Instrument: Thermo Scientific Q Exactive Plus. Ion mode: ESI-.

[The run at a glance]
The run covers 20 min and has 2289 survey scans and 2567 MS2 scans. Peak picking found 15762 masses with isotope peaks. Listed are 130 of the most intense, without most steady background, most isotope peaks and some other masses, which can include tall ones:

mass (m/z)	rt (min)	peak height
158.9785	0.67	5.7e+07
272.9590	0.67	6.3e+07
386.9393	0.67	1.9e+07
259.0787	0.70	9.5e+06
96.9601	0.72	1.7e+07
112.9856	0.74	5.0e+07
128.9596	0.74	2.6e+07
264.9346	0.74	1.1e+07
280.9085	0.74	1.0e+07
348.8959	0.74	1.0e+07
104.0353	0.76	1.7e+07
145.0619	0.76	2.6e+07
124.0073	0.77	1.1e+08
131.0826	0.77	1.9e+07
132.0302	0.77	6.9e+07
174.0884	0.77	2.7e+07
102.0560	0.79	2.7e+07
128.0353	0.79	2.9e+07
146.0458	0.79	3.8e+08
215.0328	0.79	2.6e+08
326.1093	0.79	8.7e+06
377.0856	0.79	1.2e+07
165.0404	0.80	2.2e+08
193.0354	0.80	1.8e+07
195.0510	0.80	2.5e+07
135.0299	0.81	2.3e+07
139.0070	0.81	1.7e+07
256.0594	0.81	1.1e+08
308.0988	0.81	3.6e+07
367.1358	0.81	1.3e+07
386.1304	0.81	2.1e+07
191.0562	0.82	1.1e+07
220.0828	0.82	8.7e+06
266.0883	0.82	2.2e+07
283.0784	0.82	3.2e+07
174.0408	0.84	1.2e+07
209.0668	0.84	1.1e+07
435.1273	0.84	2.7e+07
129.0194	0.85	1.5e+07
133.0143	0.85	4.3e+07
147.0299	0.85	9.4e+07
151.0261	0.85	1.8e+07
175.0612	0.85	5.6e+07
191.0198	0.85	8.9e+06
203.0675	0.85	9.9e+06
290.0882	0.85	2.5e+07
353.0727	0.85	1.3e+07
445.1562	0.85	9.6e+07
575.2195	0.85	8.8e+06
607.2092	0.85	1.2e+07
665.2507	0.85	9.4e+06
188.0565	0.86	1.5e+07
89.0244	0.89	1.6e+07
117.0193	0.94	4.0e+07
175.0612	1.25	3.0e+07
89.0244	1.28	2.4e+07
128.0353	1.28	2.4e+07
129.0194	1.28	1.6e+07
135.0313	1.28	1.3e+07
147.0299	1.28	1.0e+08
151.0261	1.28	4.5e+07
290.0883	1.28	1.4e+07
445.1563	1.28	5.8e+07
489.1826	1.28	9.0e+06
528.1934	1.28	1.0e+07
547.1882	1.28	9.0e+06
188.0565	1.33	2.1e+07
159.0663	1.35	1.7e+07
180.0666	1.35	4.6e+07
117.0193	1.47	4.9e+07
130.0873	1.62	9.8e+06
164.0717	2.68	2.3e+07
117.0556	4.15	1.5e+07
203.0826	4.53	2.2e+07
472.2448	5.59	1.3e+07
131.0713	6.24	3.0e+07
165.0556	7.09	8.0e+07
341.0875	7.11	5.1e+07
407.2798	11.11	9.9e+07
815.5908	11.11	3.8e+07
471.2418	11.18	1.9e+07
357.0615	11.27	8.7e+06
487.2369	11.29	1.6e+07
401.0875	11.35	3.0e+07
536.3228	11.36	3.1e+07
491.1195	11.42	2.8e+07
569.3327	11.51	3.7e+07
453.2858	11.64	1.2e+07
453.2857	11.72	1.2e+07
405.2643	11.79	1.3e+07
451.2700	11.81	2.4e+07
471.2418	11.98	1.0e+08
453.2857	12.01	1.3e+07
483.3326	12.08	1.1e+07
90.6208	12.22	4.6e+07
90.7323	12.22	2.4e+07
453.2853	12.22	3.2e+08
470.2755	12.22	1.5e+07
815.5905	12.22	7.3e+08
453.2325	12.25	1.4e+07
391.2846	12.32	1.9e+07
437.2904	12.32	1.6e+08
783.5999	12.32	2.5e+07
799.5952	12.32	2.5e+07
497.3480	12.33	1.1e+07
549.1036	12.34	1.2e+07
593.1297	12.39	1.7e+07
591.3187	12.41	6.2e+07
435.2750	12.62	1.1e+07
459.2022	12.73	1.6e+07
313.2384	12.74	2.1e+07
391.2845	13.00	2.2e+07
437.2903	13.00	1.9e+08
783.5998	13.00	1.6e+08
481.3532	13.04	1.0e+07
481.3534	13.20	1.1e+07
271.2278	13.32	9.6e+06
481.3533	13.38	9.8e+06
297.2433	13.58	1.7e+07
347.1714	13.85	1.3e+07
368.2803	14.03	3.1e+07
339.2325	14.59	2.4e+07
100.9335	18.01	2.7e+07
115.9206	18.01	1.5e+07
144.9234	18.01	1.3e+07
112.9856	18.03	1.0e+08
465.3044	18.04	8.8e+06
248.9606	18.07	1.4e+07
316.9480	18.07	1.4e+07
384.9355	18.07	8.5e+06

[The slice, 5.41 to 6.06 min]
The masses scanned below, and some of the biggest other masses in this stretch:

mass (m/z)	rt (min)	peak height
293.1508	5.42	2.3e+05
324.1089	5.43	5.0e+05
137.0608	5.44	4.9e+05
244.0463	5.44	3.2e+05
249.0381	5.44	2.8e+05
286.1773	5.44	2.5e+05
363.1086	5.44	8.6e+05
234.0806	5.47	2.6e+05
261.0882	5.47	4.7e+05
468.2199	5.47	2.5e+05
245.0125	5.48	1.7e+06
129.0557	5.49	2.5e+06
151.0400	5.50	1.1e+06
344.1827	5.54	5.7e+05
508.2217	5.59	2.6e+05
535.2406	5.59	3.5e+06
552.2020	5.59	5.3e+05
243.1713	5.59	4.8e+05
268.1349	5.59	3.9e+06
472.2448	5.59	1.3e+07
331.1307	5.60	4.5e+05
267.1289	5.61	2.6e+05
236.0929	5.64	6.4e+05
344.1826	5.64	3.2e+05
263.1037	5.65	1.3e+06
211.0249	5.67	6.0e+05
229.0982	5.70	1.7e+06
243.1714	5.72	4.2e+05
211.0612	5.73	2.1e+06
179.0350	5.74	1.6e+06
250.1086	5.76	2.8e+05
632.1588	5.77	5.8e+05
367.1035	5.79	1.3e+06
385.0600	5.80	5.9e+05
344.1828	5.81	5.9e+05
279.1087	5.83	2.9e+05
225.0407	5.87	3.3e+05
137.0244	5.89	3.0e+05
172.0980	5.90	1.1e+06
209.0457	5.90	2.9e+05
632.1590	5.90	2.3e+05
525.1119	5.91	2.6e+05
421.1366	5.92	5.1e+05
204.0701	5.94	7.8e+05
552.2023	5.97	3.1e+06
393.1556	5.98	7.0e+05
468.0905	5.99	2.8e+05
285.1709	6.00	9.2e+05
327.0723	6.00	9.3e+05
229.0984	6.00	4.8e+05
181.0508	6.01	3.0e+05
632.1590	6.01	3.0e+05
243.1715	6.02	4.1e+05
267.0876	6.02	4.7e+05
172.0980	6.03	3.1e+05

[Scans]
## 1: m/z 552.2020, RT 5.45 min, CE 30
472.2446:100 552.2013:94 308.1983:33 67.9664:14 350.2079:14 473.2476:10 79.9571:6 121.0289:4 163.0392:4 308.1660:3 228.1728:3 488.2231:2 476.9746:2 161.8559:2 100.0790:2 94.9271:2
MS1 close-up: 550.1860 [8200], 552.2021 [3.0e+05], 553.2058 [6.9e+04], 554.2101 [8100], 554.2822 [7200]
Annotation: C25H34N3O9S-; most likely C25H35N3O9S as [M-H]-. No structure assigned. (p = 0.98).
Annotated peaks: 552.2013 = precursor; 472.2446 = C25H34N3O6- (loss of SO3); 350.2079 = C18H28N3O4-; 308.1983 = C16H26N3O3-

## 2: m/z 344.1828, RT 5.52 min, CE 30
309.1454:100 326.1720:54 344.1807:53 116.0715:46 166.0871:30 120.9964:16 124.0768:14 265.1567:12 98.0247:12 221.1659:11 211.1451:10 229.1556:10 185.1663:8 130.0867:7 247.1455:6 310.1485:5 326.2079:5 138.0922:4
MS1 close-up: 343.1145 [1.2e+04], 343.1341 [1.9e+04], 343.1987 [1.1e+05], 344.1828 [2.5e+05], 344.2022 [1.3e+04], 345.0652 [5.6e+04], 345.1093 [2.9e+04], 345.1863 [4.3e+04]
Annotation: C15H26N3O6-; most likely C15H27N3O6 as [M-H]-. No structure assigned. (p = 0.98).
Annotated peaks: 344.1807 = precursor; 326.1720 = C15H24N3O5- (loss of H2O); 309.1454 = C15H21N2O5- (loss of H2O + NH3); 247.1455 = C14H19N2O2-; 229.1556 = C11H21N2O3- (loss of C4H5NO3); 221.1659 = C13H21N2O- (loss of C2H5NO5); 211.1451 = C11H19N2O2- (loss of C4H7NO4); 185.1663 = C10H21N2O- (loss of C5H5NO5); 166.0871 = C9H12NO2- (loss of C6H14N2O4); 138.0922 = C8H12NO-; 130.0867 = C6H12NO2-; 124.0768 = C7H10NO-; 116.0715 = C5H10NO2-; 98.0247 = C4H4NO2-
Structure candidates for C15H27N3O6 [M-H]-, most likely first: Asp-Leu-Val, CC(C)CC(NC(=O)C(N)CC(=O)O)C(=O)NC(C(=O)O)C(C)C (0.08); Asp-Val-Ile, CCC(C)C(NC(=O)C(NC(=O)C(N)CC(=O)O)C(C)C)C(=O)O (0.07); Asp-Val-Leu, CC(C)CC(NC(=O)C(NC(=O)C(N)CC(=O)O)C(C)C)C(=O)O (0.06); Asp-Ile-Val, CCC(C)C(NC(=O)C(N)CC(=O)O)C(=O)NC(C(=O)O)C(C)C (0.04); not listed (0.75)

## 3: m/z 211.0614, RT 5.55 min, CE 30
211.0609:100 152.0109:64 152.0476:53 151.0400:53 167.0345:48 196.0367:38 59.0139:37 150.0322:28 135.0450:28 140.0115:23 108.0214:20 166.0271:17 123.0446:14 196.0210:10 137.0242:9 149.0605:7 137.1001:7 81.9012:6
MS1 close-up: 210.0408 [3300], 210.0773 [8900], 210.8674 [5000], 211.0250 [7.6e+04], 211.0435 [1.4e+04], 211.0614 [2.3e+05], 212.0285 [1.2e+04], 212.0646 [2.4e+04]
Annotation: Ion formula C10H11O5-; adduct and structure open. (p = 1.00).
Annotated peaks: 211.0609 = precursor; 196.0367 = C9H8O5-•; 167.0345 = C8H7O4- (loss of C2H4O); 166.0271 = C8H6O4-•; 152.0476 = C8H8O3-•; 152.0109 = C7H4O4-•; 151.0400 = C8H7O3- (loss of C2H4O2); 150.0322 = C8H6O3-•; 149.0605 = C9H9O2- (loss of CH2O3); 140.0115 = C6H4O4-•; 137.0242 = C7H5O3- (loss of C3H6O2); 135.0450 = C8H7O2- (loss of C2H4O3); 123.0446 = C7H7O2- (loss of C3H4O3); 108.0214 = C6H4O2-•; 59.0139 = C2H3O2- (loss of C8H8O3)

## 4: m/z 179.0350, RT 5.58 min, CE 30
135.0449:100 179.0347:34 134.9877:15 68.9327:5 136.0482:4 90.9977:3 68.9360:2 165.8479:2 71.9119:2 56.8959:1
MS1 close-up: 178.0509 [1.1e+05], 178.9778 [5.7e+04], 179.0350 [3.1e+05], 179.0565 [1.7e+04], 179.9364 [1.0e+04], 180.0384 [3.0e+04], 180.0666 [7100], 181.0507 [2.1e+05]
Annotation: C9H7O4-; most likely C9H8O4 as [M-H]-. No structure assigned. (p = 0.99).
Annotated peaks: 179.0347 = precursor; 135.0449 = C8H7O2- (loss of CO2)

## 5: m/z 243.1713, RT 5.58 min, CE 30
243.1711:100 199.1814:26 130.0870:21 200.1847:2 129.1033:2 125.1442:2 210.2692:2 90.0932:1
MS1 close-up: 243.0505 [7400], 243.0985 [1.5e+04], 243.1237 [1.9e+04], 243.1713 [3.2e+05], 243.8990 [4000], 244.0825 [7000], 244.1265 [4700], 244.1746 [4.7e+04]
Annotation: Ion formula C12H23N2O3-; adduct and structure open. (p = 1.00).
Annotated peaks: 243.1711 = precursor; 199.1814 = C11H23N2O- (loss of CO2); 130.0870 = C6H12NO2- (loss of C6H11NO); 129.1033 = C6H13N2O- (loss of C6H10O2); 90.0932 = C4H12NO- (loss of C8H11NO2)

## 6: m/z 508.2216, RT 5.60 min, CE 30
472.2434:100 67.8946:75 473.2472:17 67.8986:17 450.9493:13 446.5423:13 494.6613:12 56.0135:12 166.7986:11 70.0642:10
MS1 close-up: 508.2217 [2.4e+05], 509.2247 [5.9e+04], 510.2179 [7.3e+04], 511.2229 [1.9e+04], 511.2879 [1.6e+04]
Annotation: Tentative composition C25H35ClN3O6-. Another ion of the same compound would help confirm this. Much of the strong signal is not assigned to this ion.

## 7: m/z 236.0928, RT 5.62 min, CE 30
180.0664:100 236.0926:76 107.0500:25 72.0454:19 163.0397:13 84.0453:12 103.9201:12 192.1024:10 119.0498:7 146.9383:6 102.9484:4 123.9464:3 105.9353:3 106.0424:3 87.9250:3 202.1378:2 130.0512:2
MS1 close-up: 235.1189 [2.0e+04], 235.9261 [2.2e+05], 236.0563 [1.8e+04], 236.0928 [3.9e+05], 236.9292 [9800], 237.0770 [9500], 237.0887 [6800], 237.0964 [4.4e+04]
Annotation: [M-H]- of C12H15NO4, probably 3-(4-hydroxyphenyl)-2-(propanoylamino)propanoic acid, CCC(=O)NC(Cc1ccc(O)cc1)C(=O)O. (p = 0.78).
Annotated peaks: 236.0926 = precursor; 192.1024 = C11H14NO2- (loss of CO2); 180.0664 = C9H10NO3- (loss of C3H4O); 163.0397 = C9H7O3- (loss of C3H7NO); 119.0498 = C8H7O- (loss of C4H7NO3); 107.0500 = C7H7O- (loss of C5H7NO3); 84.0453 = C4H6NO- (loss of C8H8O3); 72.0454 = C3H6NO- (loss of C9H8O3)
Structure candidates for C12H15NO4 [M-H]-, most likely first: 3-(4-hydroxyphenyl)-2-(propanoylamino)propanoic acid, CCC(=O)NC(Cc1ccc(O)cc1)C(=O)O (0.78); not listed (0.22)

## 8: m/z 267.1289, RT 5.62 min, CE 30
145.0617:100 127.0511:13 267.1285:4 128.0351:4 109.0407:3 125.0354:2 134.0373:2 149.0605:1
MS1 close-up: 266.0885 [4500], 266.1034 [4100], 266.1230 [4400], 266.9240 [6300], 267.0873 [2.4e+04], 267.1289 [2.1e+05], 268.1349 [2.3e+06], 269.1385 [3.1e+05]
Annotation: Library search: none. Formula: undetermined.

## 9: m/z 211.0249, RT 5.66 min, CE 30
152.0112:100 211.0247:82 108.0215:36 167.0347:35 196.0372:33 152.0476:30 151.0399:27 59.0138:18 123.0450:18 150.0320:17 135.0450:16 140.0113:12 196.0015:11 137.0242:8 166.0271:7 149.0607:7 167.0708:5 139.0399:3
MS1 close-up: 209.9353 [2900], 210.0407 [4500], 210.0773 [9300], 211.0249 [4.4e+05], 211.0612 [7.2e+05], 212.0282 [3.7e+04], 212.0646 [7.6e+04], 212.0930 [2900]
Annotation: Ion formula C9H7O6-; adduct and structure open. (p = 1.00).
Annotated peaks: 211.0247 = precursor; 167.0347 = C8H7O4- (loss of CO2); 152.0112 = C7H4O4-•; 150.0320 = C8H6O3-•; 140.0113 = C6H4O4-•; 137.0242 = C7H5O3- (loss of C2H2O3); 123.0450 = C7H7O2- (loss of C2O4); 108.0215 = C6H4O2-•; 59.0138 = C2H3O2- (loss of C7H4O4)

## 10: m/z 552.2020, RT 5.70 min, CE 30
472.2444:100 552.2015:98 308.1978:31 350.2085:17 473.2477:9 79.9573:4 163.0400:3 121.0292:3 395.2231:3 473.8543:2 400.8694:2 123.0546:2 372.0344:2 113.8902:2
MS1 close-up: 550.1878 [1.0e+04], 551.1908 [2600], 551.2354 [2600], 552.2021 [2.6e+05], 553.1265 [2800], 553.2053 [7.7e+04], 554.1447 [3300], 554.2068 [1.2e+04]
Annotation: C25H34N3O9S-; most likely C25H35N3O9S as [M-H]-. No structure assigned. (p = 0.99).
Annotated peaks: 552.2015 = precursor; 472.2444 = C25H34N3O6- (loss of SO3); 350.2085 = C18H28N3O4-; 308.1978 = C16H26N3O3-

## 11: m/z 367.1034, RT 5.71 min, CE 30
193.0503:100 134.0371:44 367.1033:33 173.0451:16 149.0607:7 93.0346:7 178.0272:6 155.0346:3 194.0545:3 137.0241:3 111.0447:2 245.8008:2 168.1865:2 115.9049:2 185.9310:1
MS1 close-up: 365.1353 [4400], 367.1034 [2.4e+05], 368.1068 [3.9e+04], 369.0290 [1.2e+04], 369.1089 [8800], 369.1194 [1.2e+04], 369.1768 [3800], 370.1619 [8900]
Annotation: [M-H]-, C17H20O9, COc1cc(C=CC(=O)OC2CC(O)(C(=O)O)CC(O)C2O)ccc1O, 3-O-Feruloylquinic acid [level 2].
Annotated peaks: 367.1033 = precursor; 193.0503 = C10H9O4- (loss of C7H10O5); 173.0451 = C7H9O5- (loss of C10H10O4); 155.0346 = C7H7O4-; 149.0607 = C9H9O2-; 134.0371 = C8H6O2-•; 111.0447 = C6H7O2-; 93.0346 = C6H5O-

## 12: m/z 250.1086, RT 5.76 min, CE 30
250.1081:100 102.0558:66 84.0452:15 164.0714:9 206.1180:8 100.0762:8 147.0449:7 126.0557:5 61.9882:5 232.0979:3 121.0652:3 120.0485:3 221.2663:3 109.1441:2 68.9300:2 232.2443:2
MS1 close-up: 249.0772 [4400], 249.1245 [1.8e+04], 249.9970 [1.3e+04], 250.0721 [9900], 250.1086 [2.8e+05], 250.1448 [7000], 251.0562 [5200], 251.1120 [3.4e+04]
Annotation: C13H16NO4-; most likely C13H17NO4 as [M-H]-. No structure assigned. (p = 0.98).
Annotated peaks: 250.1081 = precursor; 232.0979 = C13H14NO3- (loss of H2O); 206.1180 = C12H16NO2- (loss of CO2); 164.0714 = C9H10NO2- (loss of C4H6O2); 147.0449 = C9H7O2- (loss of C4H9NO2); 126.0557 = C6H8NO2- (loss of C7H8O2); 121.0652 = C8H9O- (loss of C5H7NO3); 102.0558 = C4H8NO2- (loss of C9H8O2); 100.0762 = C5H10NO- (loss of C8H6O3); 84.0452 = C4H6NO- (loss of C9H10O3)
Structure candidates for C13H17NO4 [M-H]-, most likely first: O=C(O)CCCNC(=O)CCc1ccc(O)cc1 (in silico) (0.20); not listed (0.80)

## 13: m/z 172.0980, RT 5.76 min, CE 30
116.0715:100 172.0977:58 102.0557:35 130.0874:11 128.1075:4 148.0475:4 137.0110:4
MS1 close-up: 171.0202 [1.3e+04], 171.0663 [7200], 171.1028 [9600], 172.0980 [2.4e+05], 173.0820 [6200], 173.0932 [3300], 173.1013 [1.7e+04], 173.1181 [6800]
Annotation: C8H14NO3-; most likely C8H15NO3 as [M-H]-. No structure assigned. (p = 0.99). Likely class: Carboxylic acids and derivatives.
Annotated peaks: 172.0977 = precursor; 130.0874 = C6H12NO2- (loss of C2H2O); 128.1075 = C7H14NO- (loss of CO2); 116.0715 = C5H10NO2- (loss of C3H4O); 102.0557 = C4H8NO2- (loss of C4H6O)
Structure candidates for C8H15NO3 [M-H]-, most likely first: 3-methyl-2-(propanoylamino)butanoic acid, CCC(=O)NC(C(=O)O)C(C)C (0.33); not listed (0.67)

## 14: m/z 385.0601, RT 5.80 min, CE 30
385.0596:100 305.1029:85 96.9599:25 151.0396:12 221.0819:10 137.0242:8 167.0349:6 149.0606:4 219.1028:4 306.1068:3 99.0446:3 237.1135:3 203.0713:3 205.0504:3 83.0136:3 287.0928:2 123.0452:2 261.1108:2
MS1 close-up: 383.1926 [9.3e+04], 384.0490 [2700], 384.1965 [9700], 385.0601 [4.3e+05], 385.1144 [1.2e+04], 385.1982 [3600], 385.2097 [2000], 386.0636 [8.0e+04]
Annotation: C16H17O9S-; most likely C16H18O9S as [M-H]-. No structure assigned. (p = 0.99).
Annotated peaks: 385.0596 = precursor; 305.1029 = C16H17O6- (loss of SO3); 221.0819 = C12H13O4- (loss of C4H4O5S); 219.1028 = C13H15O3- (loss of C3H2O6S); 167.0349 = C8H7O4-; 151.0396 = C8H7O3-; 149.0606 = C9H9O2-; 137.0242 = C7H5O3-; 99.0446 = C5H7O2-; 96.9599 = HO4S-

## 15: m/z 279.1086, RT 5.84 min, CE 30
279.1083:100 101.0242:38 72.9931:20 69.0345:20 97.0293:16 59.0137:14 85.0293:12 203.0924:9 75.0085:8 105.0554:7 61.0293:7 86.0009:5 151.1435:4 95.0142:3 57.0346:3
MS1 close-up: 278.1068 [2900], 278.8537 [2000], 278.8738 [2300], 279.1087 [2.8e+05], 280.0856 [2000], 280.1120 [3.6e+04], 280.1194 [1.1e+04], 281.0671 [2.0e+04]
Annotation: Ion formula C11H19O8-; adduct and structure open. (p = 0.99).
Annotated peaks: 279.1083 = precursor; 203.0924 = C9H15O5- (loss of C2H4O3); 105.0554 = C4H9O3- (loss of C7H10O5); 101.0242 = C4H5O3- (loss of C7H14O5); 97.0293 = C5H5O2- (loss of C6H14O6); 95.0142 = C5H3O2-; 85.0293 = C4H5O2- (loss of C7H14O6); 75.0085 = C2H3O3-; 72.9931 = C2HO3-; 69.0345 = C4H5O-; 61.0293 = C2H5O2-; 59.0137 = C2H3O2-; 57.0346 = C3H5O-

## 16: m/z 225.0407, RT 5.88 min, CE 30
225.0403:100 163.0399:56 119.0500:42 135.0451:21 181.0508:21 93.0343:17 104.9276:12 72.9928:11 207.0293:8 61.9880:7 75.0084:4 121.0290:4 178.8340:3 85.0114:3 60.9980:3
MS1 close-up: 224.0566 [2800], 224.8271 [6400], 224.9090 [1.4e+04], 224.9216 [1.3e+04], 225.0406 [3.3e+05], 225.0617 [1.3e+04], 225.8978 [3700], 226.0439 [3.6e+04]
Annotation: Ion formula C10H9O6-; adduct and structure open. (p = 1.00).
Annotated peaks: 225.0403 = precursor; 207.0293 = C10H7O5- (loss of H2O); 181.0508 = C9H9O4- (loss of CO2); 163.0399 = C9H7O3- (loss of CH2O3); 135.0451 = C8H7O2- (loss of C2H2O4); 121.0290 = C7H5O2- (loss of C3H4O4); 119.0500 = C8H7O- (loss of C2H2O5); 93.0343 = C6H5O- (loss of C4H4O5); 75.0084 = C2H3O3- (loss of C8H6O3); 72.9928 = C2HO3- (loss of C8H8O3)

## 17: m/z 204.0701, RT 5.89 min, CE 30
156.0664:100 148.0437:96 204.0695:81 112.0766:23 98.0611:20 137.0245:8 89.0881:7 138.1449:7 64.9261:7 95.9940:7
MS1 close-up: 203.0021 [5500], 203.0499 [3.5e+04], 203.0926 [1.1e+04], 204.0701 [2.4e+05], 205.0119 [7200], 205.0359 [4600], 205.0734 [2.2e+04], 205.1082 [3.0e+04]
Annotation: Ion formula C8H14NO3S-; adduct and structure open. (p = 1.00). Likely class: Carboxylic acids and derivatives.
Annotated peaks: 204.0695 = precursor; 156.0664 = C7H10NO3- (loss of CH4S); 148.0437 = C5H10NO2S- (loss of C3H4O); 112.0766 = C6H10NO- (loss of C2H4O2S); 98.0611 = C5H8NO- (loss of C3H6O2S)

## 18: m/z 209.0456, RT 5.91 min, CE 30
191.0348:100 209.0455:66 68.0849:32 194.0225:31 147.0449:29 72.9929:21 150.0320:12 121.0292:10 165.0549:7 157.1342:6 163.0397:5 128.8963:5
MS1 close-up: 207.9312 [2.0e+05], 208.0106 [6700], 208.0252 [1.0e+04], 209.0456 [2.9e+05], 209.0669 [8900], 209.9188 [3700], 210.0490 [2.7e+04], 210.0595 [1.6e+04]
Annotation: Ion formula C10H9O5-; adduct and structure open. (p = 1.00).
Annotated peaks: 209.0455 = precursor; 194.0225 = C9H6O5-•; 191.0348 = C10H7O4- (loss of H2O); 165.0549 = C9H9O3- (loss of CO2); 163.0397 = C9H7O3- (loss of CH2O2); 150.0320 = C8H6O3-•; 147.0449 = C9H7O2- (loss of CH2O3); 121.0292 = C7H5O2- (loss of C3H4O3); 72.9929 = C2HO3- (loss of C8H8O2)

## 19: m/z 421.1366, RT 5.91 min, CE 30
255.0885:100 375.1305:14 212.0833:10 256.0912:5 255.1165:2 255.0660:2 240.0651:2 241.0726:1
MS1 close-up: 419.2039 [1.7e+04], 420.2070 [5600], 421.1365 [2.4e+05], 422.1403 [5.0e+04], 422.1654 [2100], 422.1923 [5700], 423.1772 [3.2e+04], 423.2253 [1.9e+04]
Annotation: Ion formula C18H21N4O8-; adduct and structure open. (p = 1.00).
Annotated peaks: 375.1305 = C17H19N4O6- (loss of CH2O2); 255.0885 = C13H11N4O2- (loss of C5H10O6); 212.0833 = C12H10N3O-

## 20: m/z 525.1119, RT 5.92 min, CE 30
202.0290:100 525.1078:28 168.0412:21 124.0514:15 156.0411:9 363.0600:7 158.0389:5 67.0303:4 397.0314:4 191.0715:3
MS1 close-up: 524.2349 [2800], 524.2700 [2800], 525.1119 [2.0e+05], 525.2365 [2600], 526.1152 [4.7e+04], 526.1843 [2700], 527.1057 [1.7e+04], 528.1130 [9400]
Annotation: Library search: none. Candidate ion formulas, none certain: C21H25N4O8S2-, score 0.62. Top candidate: [M-H]- of C21H26N4O8S2. Under C21H25N4O8S2-: assigned product ions: 168.0412 C6H6N3O3-, 158.0389 C5H8N3OS-, 156.0411 C5H6N3O3-, 124.0514 C5H6N3O-.

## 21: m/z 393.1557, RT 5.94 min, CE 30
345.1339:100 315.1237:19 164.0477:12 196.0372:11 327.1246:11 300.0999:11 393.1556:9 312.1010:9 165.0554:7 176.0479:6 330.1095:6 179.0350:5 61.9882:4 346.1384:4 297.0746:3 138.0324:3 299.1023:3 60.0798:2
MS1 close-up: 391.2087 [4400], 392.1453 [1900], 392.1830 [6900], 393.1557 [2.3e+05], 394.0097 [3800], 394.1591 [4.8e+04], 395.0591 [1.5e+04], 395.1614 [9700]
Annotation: Ion formula C20H25O8-; adduct and structure open. (p = 1.00).
Annotated peaks: 393.1556 = precursor; 345.1339 = C19H21O6- (loss of CH4O2); 327.1246 = C19H19O5-; 315.1237 = C18H19O5- (loss of C2H6O3); 300.0999 = C17H16O5-•; 196.0372 = C9H8O5-•; 179.0350 = C9H7O4-; 165.0554 = C9H9O3-; 164.0477 = C9H8O3-•

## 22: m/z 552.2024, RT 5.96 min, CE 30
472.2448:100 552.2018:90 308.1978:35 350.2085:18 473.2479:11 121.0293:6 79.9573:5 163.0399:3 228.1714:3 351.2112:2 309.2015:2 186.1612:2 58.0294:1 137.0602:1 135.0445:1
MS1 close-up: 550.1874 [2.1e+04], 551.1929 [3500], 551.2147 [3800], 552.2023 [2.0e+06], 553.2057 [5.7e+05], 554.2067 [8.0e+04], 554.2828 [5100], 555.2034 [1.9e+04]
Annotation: C25H34N3O9S-; most likely C25H35N3O9S as [M-H]-. No structure assigned. (p = 0.99).
Annotated peaks: 552.2018 = precursor; 472.2448 = C25H34N3O6- (loss of SO3); 350.2085 = C18H28N3O4-; 308.1978 = C16H26N3O3-; 121.0293 = C7H5O2-

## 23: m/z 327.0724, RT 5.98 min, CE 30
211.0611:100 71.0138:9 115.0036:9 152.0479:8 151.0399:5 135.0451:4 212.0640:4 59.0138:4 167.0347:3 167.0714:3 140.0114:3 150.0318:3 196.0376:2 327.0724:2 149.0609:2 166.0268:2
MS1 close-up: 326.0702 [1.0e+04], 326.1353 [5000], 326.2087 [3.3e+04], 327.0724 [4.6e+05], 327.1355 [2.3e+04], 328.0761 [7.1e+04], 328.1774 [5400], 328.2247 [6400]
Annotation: C14H15O9-; most likely C14H16O9 as [M-H]-. No structure assigned. (p = 0.96).
Annotated peaks: 327.0724 = precursor; 211.0611 = C10H11O5- (loss of C4H4O4); 151.0399 = C8H7O3- (loss of C6H8O6); 135.0451 = C8H7O2- (loss of C6H8O7); 115.0036 = C4H3O4-; 71.0138 = C3H3O2-

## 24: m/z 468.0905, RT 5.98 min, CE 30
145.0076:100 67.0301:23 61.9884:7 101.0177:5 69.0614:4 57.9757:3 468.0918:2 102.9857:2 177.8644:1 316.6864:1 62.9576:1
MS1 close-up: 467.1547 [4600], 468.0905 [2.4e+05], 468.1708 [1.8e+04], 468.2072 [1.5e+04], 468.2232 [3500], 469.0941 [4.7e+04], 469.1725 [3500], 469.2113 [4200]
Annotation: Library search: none. Candidate ion formulas, none certain: C19H22N3O7S2-, score 0.89. Top candidate: [M-H]- of C19H23N3O7S2. Under C19H22N3O7S2-: peaks explained: 145.0076 C4H5N2O2S-, 101.0177 C3H5N2S-, 67.0301 C3H3N2-.

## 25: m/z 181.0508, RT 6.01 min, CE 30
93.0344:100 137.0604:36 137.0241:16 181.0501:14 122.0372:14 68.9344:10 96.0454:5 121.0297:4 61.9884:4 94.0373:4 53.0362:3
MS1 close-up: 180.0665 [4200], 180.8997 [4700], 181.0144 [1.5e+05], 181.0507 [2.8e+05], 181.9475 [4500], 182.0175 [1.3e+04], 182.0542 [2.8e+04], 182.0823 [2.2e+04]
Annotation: Ion formula C9H9O4-; adduct and structure open. (p = 1.00).
Annotated peaks: 181.0501 = precursor; 137.0604 = C8H9O2- (loss of CO2); 137.0241 = C7H5O3- (loss of C2H4O); 122.0372 = C7H6O2-•; 121.0297 = C7H5O2- (loss of C2H4O2); 93.0344 = C6H5O- (loss of C3H4O3)

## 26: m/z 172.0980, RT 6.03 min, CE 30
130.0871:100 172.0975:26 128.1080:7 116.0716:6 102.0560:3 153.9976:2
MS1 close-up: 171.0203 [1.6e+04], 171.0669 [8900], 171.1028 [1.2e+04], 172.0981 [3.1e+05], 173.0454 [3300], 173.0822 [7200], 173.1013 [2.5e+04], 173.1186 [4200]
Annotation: C8H14NO3-; most likely C8H15NO3 as [M-H]-. No structure assigned. (p = 0.99). Likely class: Carboxylic acids and derivatives.
Annotated peaks: 172.0975 = precursor; 130.0871 = C6H12NO2- (loss of C2H2O); 128.1080 = C7H14NO- (loss of CO2); 116.0716 = C5H10NO2- (loss of C3H4O)
Structure candidates for C8H15NO3 [M-H]-, most likely first: N-acetyl-l-leucine, CC(=O)NC(CC(C)C)C(=O)O (0.16); N-Acetyl-allo-isoleucine, CCC(C)C(NC(C)=O)C(=O)O (0.05); N-acetyl-d-norleucine, CCCCC(NC(C)=O)C(=O)O (0.03); not listed (0.76)

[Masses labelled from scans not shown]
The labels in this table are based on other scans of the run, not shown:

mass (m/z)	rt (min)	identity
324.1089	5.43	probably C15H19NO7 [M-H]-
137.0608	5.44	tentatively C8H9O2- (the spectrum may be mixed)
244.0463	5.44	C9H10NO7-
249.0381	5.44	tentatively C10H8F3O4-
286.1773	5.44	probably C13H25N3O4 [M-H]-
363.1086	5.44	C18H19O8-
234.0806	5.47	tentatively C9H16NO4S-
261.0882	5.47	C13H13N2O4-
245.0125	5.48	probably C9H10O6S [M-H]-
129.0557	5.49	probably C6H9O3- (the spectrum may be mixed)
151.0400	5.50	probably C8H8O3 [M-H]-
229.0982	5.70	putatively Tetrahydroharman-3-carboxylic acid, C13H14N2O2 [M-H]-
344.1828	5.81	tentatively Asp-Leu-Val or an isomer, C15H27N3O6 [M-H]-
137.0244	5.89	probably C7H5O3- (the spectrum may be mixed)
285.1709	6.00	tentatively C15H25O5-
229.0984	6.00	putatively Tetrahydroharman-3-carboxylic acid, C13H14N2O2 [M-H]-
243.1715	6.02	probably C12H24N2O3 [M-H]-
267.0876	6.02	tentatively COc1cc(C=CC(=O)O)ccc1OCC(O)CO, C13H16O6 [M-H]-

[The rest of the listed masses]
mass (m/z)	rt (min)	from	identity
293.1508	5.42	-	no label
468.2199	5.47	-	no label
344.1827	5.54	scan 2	probably C15H27N3O6 [M-H]-
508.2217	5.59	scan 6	tentatively C25H35ClN3O6- (the spectrum may be mixed), which with 472.2448 and 535.2406 fits [M+Cl]- of C25H35N3O6
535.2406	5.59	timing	probably [M+NO3]- of the molecule that gives 508.2217 (tentatively C25H35N3O6)
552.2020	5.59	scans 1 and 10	probably C25H35N3O9S [M-H]-
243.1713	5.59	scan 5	C12H23N2O3-
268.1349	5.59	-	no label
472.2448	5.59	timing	probably [M-H]- of the molecule that gives 508.2217 (tentatively C25H35N3O6)
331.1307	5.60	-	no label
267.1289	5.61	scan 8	no label
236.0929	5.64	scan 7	likely 3-(4-hydroxyphenyl)-2-(propanoylamino)propanoic acid, C12H15NO4 [M-H]-
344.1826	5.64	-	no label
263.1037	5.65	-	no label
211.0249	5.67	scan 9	C9H7O6-
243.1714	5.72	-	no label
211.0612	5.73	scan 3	C10H11O5-
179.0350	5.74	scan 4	probably C9H8O4 [M-H]-
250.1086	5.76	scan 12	probably C13H17NO4 [M-H]-
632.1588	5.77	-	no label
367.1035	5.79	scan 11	putatively 3-O-Feruloylquinic acid, C17H20O9 [M-H]-
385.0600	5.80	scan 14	probably C16H18O9S [M-H]-
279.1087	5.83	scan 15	C11H19O8-
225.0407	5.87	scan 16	C10H9O6-
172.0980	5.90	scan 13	probably C8H15NO3 [M-H]-
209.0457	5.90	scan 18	C10H9O5-
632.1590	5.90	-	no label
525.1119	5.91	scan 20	no label
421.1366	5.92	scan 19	C18H21N4O8-
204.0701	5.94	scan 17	C8H14NO3S-
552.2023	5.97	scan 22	probably C25H35N3O9S [M-H]-
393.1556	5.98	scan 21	C20H25O8-
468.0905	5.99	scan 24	no label
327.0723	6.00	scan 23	probably C14H16O9 [M-H]-
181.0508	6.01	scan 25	C9H9O4-
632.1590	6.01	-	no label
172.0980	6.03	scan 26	probably C8H15NO3 [M-H]-

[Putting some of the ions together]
- At 5.59 min, 3 masses probably come from one molecule, C25H35N3O6: 508.2217 [M+Cl]-, 472.2448 [M-H]- and 535.2406 [M+NO3]-.